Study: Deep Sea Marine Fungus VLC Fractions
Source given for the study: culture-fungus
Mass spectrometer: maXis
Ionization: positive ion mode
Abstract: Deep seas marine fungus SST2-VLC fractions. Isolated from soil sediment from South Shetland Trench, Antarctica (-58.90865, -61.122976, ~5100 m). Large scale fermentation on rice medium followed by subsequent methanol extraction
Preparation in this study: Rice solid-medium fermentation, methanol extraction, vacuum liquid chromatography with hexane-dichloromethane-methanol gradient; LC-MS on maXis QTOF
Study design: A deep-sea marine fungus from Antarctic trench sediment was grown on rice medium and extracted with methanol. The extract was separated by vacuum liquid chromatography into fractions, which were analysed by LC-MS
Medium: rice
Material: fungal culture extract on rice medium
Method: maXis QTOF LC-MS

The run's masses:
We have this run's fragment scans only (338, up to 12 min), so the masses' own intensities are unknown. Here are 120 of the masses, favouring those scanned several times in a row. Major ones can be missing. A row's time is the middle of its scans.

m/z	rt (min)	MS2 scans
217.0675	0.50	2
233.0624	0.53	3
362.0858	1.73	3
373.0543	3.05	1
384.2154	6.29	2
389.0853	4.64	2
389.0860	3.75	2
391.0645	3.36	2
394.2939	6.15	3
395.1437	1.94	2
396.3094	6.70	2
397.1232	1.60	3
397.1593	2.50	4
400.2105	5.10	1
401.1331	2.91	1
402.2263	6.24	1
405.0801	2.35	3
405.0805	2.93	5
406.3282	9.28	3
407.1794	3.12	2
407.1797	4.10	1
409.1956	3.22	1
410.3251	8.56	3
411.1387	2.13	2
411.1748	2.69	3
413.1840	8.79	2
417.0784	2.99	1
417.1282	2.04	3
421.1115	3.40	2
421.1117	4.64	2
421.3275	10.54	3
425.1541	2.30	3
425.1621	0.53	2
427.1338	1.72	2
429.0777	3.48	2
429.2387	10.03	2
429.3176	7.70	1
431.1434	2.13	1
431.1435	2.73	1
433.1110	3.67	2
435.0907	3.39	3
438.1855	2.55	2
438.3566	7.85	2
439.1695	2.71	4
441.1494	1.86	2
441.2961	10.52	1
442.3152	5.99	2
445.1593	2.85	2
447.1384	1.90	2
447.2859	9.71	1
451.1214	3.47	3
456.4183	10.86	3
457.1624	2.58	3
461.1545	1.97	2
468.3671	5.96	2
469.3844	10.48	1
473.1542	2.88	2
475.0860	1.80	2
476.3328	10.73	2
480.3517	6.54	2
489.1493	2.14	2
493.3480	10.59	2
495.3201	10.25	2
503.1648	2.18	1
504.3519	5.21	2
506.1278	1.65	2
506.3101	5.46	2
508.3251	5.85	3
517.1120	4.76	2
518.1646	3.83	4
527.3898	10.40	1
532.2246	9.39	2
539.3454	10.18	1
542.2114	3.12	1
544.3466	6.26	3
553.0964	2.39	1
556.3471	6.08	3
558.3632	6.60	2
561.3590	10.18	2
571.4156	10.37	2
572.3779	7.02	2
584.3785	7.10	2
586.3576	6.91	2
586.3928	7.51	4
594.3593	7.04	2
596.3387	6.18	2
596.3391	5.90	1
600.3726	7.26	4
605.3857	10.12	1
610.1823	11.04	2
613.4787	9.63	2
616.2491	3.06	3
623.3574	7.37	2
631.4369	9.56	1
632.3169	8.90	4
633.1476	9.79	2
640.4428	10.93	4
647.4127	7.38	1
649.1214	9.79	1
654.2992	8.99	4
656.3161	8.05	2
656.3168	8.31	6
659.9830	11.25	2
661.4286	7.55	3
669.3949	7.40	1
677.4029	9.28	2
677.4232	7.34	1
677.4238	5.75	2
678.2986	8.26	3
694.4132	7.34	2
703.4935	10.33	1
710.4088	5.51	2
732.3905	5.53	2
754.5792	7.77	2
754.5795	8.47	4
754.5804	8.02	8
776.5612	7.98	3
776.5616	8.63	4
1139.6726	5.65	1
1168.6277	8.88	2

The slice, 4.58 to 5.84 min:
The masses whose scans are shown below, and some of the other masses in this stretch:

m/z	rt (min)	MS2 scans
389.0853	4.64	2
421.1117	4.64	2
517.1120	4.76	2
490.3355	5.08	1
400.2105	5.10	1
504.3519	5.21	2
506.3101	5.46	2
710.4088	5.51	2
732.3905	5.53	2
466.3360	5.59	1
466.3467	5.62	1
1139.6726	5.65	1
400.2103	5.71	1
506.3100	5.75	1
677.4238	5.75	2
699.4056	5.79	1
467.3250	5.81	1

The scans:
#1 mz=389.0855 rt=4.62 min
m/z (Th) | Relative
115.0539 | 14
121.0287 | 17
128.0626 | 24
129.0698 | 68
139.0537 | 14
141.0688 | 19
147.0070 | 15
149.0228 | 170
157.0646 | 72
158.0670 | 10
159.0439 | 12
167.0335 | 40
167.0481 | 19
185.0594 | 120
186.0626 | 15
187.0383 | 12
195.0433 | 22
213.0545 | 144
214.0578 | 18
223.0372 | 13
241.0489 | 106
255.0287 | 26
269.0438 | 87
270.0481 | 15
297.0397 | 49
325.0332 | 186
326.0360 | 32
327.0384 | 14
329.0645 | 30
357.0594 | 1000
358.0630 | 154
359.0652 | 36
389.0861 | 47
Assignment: The ion is C19H17O9+.
Fragment ions:
  129.0698 C10H9+
  149.0228 C8H5O3+
  157.0646 C11H9O+
  185.0594 C12H9O2+
  213.0545 C13H9O3+
  241.0489 C14H9O4+
  269.0438 C15H9O5+
  325.0332 C17H9O7+
  357.0594 C18H13O8+ (loss of CH4O)
  389.0861 precursor

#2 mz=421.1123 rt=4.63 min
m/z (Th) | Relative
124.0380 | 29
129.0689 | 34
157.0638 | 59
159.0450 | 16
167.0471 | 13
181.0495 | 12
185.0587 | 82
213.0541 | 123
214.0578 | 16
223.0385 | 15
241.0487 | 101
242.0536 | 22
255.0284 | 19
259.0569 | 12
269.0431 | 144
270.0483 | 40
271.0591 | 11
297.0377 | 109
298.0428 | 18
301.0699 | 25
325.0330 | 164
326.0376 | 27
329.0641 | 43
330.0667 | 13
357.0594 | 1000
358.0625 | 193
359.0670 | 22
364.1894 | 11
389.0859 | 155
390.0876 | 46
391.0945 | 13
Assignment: Likely formula C20H20O10 ([M+H]+, ion C20H21O10+).
Fragment ions:
  157.0638 C11H9O+
  185.0587 C12H9O2+
  213.0541 C13H9O3+
  241.0487 C14H9O4+
  269.0431 C15H9O5+
  325.0330 C17H9O7+
  329.0641 C17H13O7+ (loss of C3H8O3)
  357.0594 C18H13O8+
  389.0859 C19H17O9+ (loss of CH4O)

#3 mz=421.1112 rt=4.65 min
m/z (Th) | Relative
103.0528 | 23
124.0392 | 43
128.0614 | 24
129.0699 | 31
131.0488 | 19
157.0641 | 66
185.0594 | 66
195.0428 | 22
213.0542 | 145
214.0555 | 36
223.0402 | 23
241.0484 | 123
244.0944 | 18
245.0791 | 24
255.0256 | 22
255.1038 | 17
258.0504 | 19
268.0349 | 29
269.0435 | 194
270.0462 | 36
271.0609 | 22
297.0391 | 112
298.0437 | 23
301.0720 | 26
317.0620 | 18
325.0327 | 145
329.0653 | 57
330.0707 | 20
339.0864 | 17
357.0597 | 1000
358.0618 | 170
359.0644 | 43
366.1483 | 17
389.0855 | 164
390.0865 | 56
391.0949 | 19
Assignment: Likely formula C20H20O10 ([M+H]+, ion C20H21O10+).
Fragment ions:
  157.0641 C11H9O+
  185.0594 C12H9O2+
  213.0542 C13H9O3+
  241.0484 C14H9O4+
  269.0435 C15H9O5+
  325.0327 C17H9O7+
  329.0653 C17H13O7+ (loss of C3H8O3)
  357.0597 C18H13O8+
  389.0855 C19H17O9+ (loss of CH4O)

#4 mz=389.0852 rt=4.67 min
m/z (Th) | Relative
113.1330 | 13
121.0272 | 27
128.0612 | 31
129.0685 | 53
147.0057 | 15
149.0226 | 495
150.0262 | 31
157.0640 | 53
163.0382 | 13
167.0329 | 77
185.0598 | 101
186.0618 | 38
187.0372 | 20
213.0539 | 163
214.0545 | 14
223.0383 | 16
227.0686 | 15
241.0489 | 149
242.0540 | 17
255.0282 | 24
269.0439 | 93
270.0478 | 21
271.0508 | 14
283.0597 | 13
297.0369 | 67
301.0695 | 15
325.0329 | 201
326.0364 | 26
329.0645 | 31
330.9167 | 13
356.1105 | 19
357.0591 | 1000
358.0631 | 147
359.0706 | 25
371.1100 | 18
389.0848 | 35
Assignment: Likely formula C19H16O9 ([M+H]+, ion C19H17O9+).
Fragment ions:
  129.0685 C10H9+
  149.0226 C8H5O3+
  157.0640 C11H9O+
  167.0329 C8H7O4+
  185.0598 C12H9O2+
  213.0539 C13H9O3+
  241.0489 C14H9O4+
  269.0439 C15H9O5+
  325.0329 C17H9O7+
  357.0591 C18H13O8+ (loss of CH4O)
  389.0848 precursor

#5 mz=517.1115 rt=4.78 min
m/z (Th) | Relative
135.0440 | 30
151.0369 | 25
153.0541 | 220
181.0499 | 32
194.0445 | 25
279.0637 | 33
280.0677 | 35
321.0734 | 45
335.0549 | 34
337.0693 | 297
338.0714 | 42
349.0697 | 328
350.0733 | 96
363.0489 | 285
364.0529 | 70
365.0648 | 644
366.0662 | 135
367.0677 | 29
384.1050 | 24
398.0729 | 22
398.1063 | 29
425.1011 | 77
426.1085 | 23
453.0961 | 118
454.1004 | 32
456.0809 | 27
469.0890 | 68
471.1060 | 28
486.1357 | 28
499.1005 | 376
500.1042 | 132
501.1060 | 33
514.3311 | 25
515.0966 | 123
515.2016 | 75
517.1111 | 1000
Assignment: Ion formula probably C28H21O10+.
Fragment ions:
  135.0440 C8H7O2+
  153.0541 C8H9O3+
  181.0499 C9H9O4+
  279.0637 C17H11O4+
  335.0549 C19H11O6+
  337.0693 C19H13O6+
  349.0697 C20H13O6+
  363.0489 C20H11O7+
  365.0648 C20H13O7+
  425.1011 C26H17O6+ (loss of C2H4O4)
  453.0961 C27H17O7+ (loss of CH2O2 + H2O)
  469.0890 C27H17O8+ (loss of CH4O2)
  471.1060 C27H19O8+ (loss of CH2O2)
  499.1005 C28H19O9+ (loss of H2O)
  517.1111 precursor

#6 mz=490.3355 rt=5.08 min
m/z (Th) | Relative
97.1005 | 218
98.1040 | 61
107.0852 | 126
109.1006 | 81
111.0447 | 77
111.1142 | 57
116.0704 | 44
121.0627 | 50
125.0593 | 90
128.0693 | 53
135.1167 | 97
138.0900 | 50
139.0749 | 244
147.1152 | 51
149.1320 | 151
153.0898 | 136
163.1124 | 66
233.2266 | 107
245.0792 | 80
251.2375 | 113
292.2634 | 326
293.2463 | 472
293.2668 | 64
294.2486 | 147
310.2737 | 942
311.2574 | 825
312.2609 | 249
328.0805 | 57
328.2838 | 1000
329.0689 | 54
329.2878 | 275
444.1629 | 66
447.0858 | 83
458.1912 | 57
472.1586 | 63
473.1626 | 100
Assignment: Ion formula probably C25H48NO8+.
Fragment ions:
  97.1005 C7H13+
  107.0852 C8H11+
  109.1006 C8H13+
  116.0704 C5H10NO2+
  125.0593 C7H9O2+
  128.0693 C6H10NO2+
  135.1167 C10H15+
  138.0900 C8H12NO+
  139.0749 C8H11O2+
  149.1320 C11H17+
  153.0898 C9H13O2+
  245.0792 C14H13O4+
  292.2634 C19H34NO+
  293.2463 C19H33O2+
  310.2737 C19H36NO2+
  311.2574 C19H35O3+
  328.2838 C19H38NO3+

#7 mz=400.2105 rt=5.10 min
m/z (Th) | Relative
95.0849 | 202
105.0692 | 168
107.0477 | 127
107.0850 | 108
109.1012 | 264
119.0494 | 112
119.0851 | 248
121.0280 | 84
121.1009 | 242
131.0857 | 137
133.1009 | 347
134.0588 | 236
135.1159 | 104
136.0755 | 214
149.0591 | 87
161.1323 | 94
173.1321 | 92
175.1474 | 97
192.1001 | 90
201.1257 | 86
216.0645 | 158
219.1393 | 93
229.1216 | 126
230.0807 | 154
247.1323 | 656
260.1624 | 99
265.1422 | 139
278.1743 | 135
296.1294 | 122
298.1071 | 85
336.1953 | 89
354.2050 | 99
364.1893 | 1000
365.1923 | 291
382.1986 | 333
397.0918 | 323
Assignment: Likely formula C23H29NO5 ([M+H]+, ion C23H30NO5+).
Fragment ions:
  95.0849 C7H11+
  105.0692 C8H9+
  107.0850 C8H11+
  109.1012 C8H13+
  119.0494 C8H7O+
  119.0851 C9H11+
  121.0280 C7H5O2+
  121.1009 C9H13+
  131.0857 C10H11+
  133.1009 C10H13+
  134.0588 C8H8NO+
  135.1159 C10H15+
  136.0755 C8H10NO+
  149.0591 C9H9O2+
  161.1323 C12H17+
  173.1321 C13H17+
  175.1474 C13H19+
  201.1257 C14H17O+
  216.0645 C12H10NO3+
  229.1216 C15H17O2+
  230.0807 C13H12NO3+
  247.1323 C15H19O3+
  265.1422 C15H21O4+
  278.1743 C16H24NO3+
  298.1071 C17H16NO4+
  336.1953 C22H26NO2+ (loss of CH2O2 + H2O)
  354.2050 C22H28NO3+ (loss of CH2O2)
  364.1893 C23H26NO3+ (loss of 2 H2O)

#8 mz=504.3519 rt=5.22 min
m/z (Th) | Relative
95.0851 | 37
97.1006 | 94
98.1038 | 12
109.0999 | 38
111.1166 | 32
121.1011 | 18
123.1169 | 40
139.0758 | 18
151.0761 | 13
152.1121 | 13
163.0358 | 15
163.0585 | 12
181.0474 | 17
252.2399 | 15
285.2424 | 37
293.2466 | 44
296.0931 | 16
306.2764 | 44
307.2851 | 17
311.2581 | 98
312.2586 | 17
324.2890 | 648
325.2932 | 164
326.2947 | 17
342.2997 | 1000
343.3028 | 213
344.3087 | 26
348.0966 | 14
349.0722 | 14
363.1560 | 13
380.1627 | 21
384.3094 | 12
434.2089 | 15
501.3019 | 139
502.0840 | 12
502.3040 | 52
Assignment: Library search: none. No confident formula. Losses from the precursor: C6H10O5 to 342.2997, C6H12O6 to 324.2890. Fragments with one fitting formula: 97.1006 C7H13+.

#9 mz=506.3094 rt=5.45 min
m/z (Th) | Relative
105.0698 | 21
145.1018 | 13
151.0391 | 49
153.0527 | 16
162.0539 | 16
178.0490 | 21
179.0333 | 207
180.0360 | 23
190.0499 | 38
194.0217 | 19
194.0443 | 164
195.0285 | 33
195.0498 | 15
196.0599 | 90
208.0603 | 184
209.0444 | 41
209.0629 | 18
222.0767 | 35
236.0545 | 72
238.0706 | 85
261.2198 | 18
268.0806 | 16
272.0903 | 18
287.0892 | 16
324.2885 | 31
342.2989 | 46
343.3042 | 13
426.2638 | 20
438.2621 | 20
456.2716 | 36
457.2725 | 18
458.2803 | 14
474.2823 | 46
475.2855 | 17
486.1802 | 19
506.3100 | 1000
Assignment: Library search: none. No confident formula. Losses from the precursor: CH4O to 474.2823. Fragments with one fitting formula: 105.0698 C8H9+.

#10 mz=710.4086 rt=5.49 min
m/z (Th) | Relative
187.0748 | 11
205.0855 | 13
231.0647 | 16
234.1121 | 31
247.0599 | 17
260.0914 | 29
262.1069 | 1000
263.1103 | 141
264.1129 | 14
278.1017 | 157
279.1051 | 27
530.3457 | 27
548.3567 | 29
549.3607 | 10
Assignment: Ion formula probably C37H60NO12+. Another ion of the same compound would help confirm this.
Fragment ions:
  262.1069 C14H16NO4+
  278.1017 C14H16NO5+

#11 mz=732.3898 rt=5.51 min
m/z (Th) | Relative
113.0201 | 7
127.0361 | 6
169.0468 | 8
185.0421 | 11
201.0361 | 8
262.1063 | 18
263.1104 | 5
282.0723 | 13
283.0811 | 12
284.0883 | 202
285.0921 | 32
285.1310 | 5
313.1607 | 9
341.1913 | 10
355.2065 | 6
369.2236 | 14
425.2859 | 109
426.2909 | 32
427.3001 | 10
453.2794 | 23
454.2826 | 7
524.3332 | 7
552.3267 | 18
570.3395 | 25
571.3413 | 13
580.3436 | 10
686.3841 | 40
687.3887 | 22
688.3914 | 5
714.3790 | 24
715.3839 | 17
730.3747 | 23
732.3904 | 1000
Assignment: Likely formula C37H59NO12 ([M+Na]+, ion C37H59NNaO12+).
Fragment ions:
  185.0421 C6H10NaO5+
  262.1063 C14H16NO4+
  282.0723 C14H13NNaO4+
  283.0811 C13H15O7+
  284.0883 C14H15NNaO4+
  313.1607 C14H26NaO6+
  341.1913 C16H30NaO6+
  369.2236 C18H34NaO6+
  425.2859 C22H42NaO6+
  427.3001 C22H44NaO6+
  453.2794 C23H42NaO7+
  552.3267 C31H47NNaO6+
  571.3413 C28H52NaO10+
  580.3436 C29H51NNaO9+
  686.3841 C36H57NNaO10+ (loss of CH2O2)
  714.3790 C37H57NNaO11+ (loss of H2O)
  732.3904 precursor

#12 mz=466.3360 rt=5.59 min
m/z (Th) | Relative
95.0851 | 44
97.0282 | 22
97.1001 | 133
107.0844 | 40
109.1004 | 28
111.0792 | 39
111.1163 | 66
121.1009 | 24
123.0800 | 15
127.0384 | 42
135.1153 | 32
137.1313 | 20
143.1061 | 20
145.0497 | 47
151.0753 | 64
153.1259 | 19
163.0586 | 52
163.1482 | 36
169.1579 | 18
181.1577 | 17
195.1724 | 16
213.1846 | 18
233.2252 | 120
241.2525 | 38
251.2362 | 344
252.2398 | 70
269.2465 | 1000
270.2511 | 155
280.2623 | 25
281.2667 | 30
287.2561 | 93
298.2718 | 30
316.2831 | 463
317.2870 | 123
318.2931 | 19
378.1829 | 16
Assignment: The ion is C23H48NO8+.
Fragment ions:
  95.0851 C7H11+
  97.1001 C7H13+
  107.0844 C8H11+
  111.1163 C8H15+
  127.0384 C6H7O3+
  145.0497 C6H9O4+
  151.0753 C9H11O2+
  163.0586 C6H11O5+
  233.2252 C17H29+
  251.2362 C17H31O+
  269.2465 C17H33O2+
  287.2561 C17H35O3+
  316.2831 C18H38NO3+

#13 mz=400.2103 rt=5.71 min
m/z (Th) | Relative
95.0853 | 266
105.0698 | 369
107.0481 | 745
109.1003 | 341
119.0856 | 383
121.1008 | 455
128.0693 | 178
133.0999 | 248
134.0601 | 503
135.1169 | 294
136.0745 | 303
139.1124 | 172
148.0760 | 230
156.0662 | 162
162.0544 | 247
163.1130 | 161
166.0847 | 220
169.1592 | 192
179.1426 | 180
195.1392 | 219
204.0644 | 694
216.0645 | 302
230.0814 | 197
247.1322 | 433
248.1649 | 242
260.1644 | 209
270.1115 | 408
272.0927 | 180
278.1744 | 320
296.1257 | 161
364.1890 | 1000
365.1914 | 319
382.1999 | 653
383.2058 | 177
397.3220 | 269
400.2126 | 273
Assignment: Likely formula C23H29NO5 ([M+H]+, ion C23H30NO5+).
Fragment ions:
  95.0853 C7H11+
  105.0698 C8H9+
  107.0481 C7H7O+
  109.1003 C8H13+
  119.0856 C9H11+
  121.1008 C9H13+
  128.0693 C6H10NO2+
  133.0999 C10H13+
  134.0601 C8H8NO+
  135.1169 C10H15+
  136.0745 C8H10NO+
  148.0760 C9H10NO+
  162.0544 C9H8NO2+
  166.0847 C9H12NO2+
  179.1426 C12H19O+
  204.0644 C11H10NO3+
  216.0645 C12H10NO3+
  247.1322 C15H19O3+
  260.1644 C16H22NO2+
  270.1115 C16H16NO3+
  278.1744 C16H24NO3+
  364.1890 C23H26NO3+ (loss of 2 H2O)
  382.1999 C23H28NO4+ (loss of H2O)
  400.2126 precursor

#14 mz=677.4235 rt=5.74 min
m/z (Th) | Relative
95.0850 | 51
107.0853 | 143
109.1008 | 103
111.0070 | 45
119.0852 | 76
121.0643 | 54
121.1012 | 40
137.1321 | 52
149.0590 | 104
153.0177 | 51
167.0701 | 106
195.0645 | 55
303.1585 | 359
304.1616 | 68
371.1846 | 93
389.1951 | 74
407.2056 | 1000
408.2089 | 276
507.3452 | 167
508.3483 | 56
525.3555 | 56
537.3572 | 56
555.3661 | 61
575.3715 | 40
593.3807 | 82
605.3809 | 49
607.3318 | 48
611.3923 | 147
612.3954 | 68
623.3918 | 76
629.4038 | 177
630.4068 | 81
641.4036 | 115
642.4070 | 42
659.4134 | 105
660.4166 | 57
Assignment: Likely formula C38H60O10 ([M+H]+, ion C38H61O10+).
Fragment ions:
  95.0850 C7H11+
  107.0853 C8H11+
  109.1008 C8H13+
  111.0070 C5H3O3+
  119.0852 C9H11+
  121.0643 C8H9O+
  121.1012 C9H13+
  137.1321 C10H17+
  149.0590 C9H9O2+
  153.0177 C7H5O4+
  167.0701 C9H11O3+
  195.0645 C10H11O4+
  303.1585 C18H23O4+
  371.1846 C22H27O5+
  389.1951 C22H29O6+
  407.2056 C22H31O7+
  525.3555 C33H49O5+
  555.3661 C34H51O6+
  593.3807 C37H53O6+
  605.3809 C38H53O6+
  611.3923 C37H55O7+
  623.3918 C38H55O7+ (loss of 3 H2O)
  629.4038 C37H57O8+ (loss of CH4O2)
  641.4036 C38H57O8+ (loss of 2 H2O)
  659.4134 C38H59O9+ (loss of H2O)

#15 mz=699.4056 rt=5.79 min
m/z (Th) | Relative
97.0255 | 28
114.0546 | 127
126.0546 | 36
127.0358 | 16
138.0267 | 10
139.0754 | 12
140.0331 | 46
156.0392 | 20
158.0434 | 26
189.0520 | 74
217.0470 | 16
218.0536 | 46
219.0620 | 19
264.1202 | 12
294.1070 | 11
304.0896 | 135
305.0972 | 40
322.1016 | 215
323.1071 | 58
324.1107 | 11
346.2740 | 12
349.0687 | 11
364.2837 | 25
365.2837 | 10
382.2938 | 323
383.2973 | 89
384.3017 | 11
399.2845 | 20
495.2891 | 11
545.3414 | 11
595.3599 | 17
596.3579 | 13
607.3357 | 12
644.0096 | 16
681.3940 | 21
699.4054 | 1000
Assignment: Elutes with scan 14, and the two masses fit one molecule, C38H60O10, as [M+H]+ there and [M+Na]+ here. The ion is then C38H60NaO10+.

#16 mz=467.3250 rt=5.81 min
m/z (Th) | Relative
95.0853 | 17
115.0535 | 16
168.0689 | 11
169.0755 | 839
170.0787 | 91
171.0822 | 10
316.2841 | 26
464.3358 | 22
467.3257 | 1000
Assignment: Ion formula probably C29H43N2O3+.
Fragment ions:
  169.0755 C11H9N2+
  467.3257 precursor

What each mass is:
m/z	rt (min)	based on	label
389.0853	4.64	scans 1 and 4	probably C19H16O9 [M+H]+
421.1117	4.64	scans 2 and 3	probably C20H20O10 [M+H]+
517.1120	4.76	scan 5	tentatively C28H21O10+
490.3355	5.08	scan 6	tentatively C25H48NO8+
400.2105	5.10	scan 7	probably C23H29NO5 [M+H]+
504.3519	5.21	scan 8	no label
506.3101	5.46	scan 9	no label
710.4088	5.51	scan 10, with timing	probably [M+H]+ of the molecule that gives 732.3905 (C37H59NO12)
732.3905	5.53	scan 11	probably C37H59NO12 [M+Na]+
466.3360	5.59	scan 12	C23H48NO8+
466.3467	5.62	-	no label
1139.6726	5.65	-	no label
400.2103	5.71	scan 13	probably C23H29NO5 [M+H]+
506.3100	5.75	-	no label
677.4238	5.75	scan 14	probably C38H60O10 [M+H]+
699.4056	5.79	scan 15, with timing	probably [M+Na]+ of the molecule that gives 677.4238 (C38H60O10)
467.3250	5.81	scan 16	tentatively C29H43N2O3+

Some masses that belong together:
- At 5.53 min, 2 masses probably come from one molecule, C37H59NO12: 732.3905 [M+Na]+ and 710.4088 [M+H]+.
- At 5.75 min, 2 masses probably come from one molecule, C38H60O10: 677.4238 [M+H]+ and 699.4056 [M+Na]+.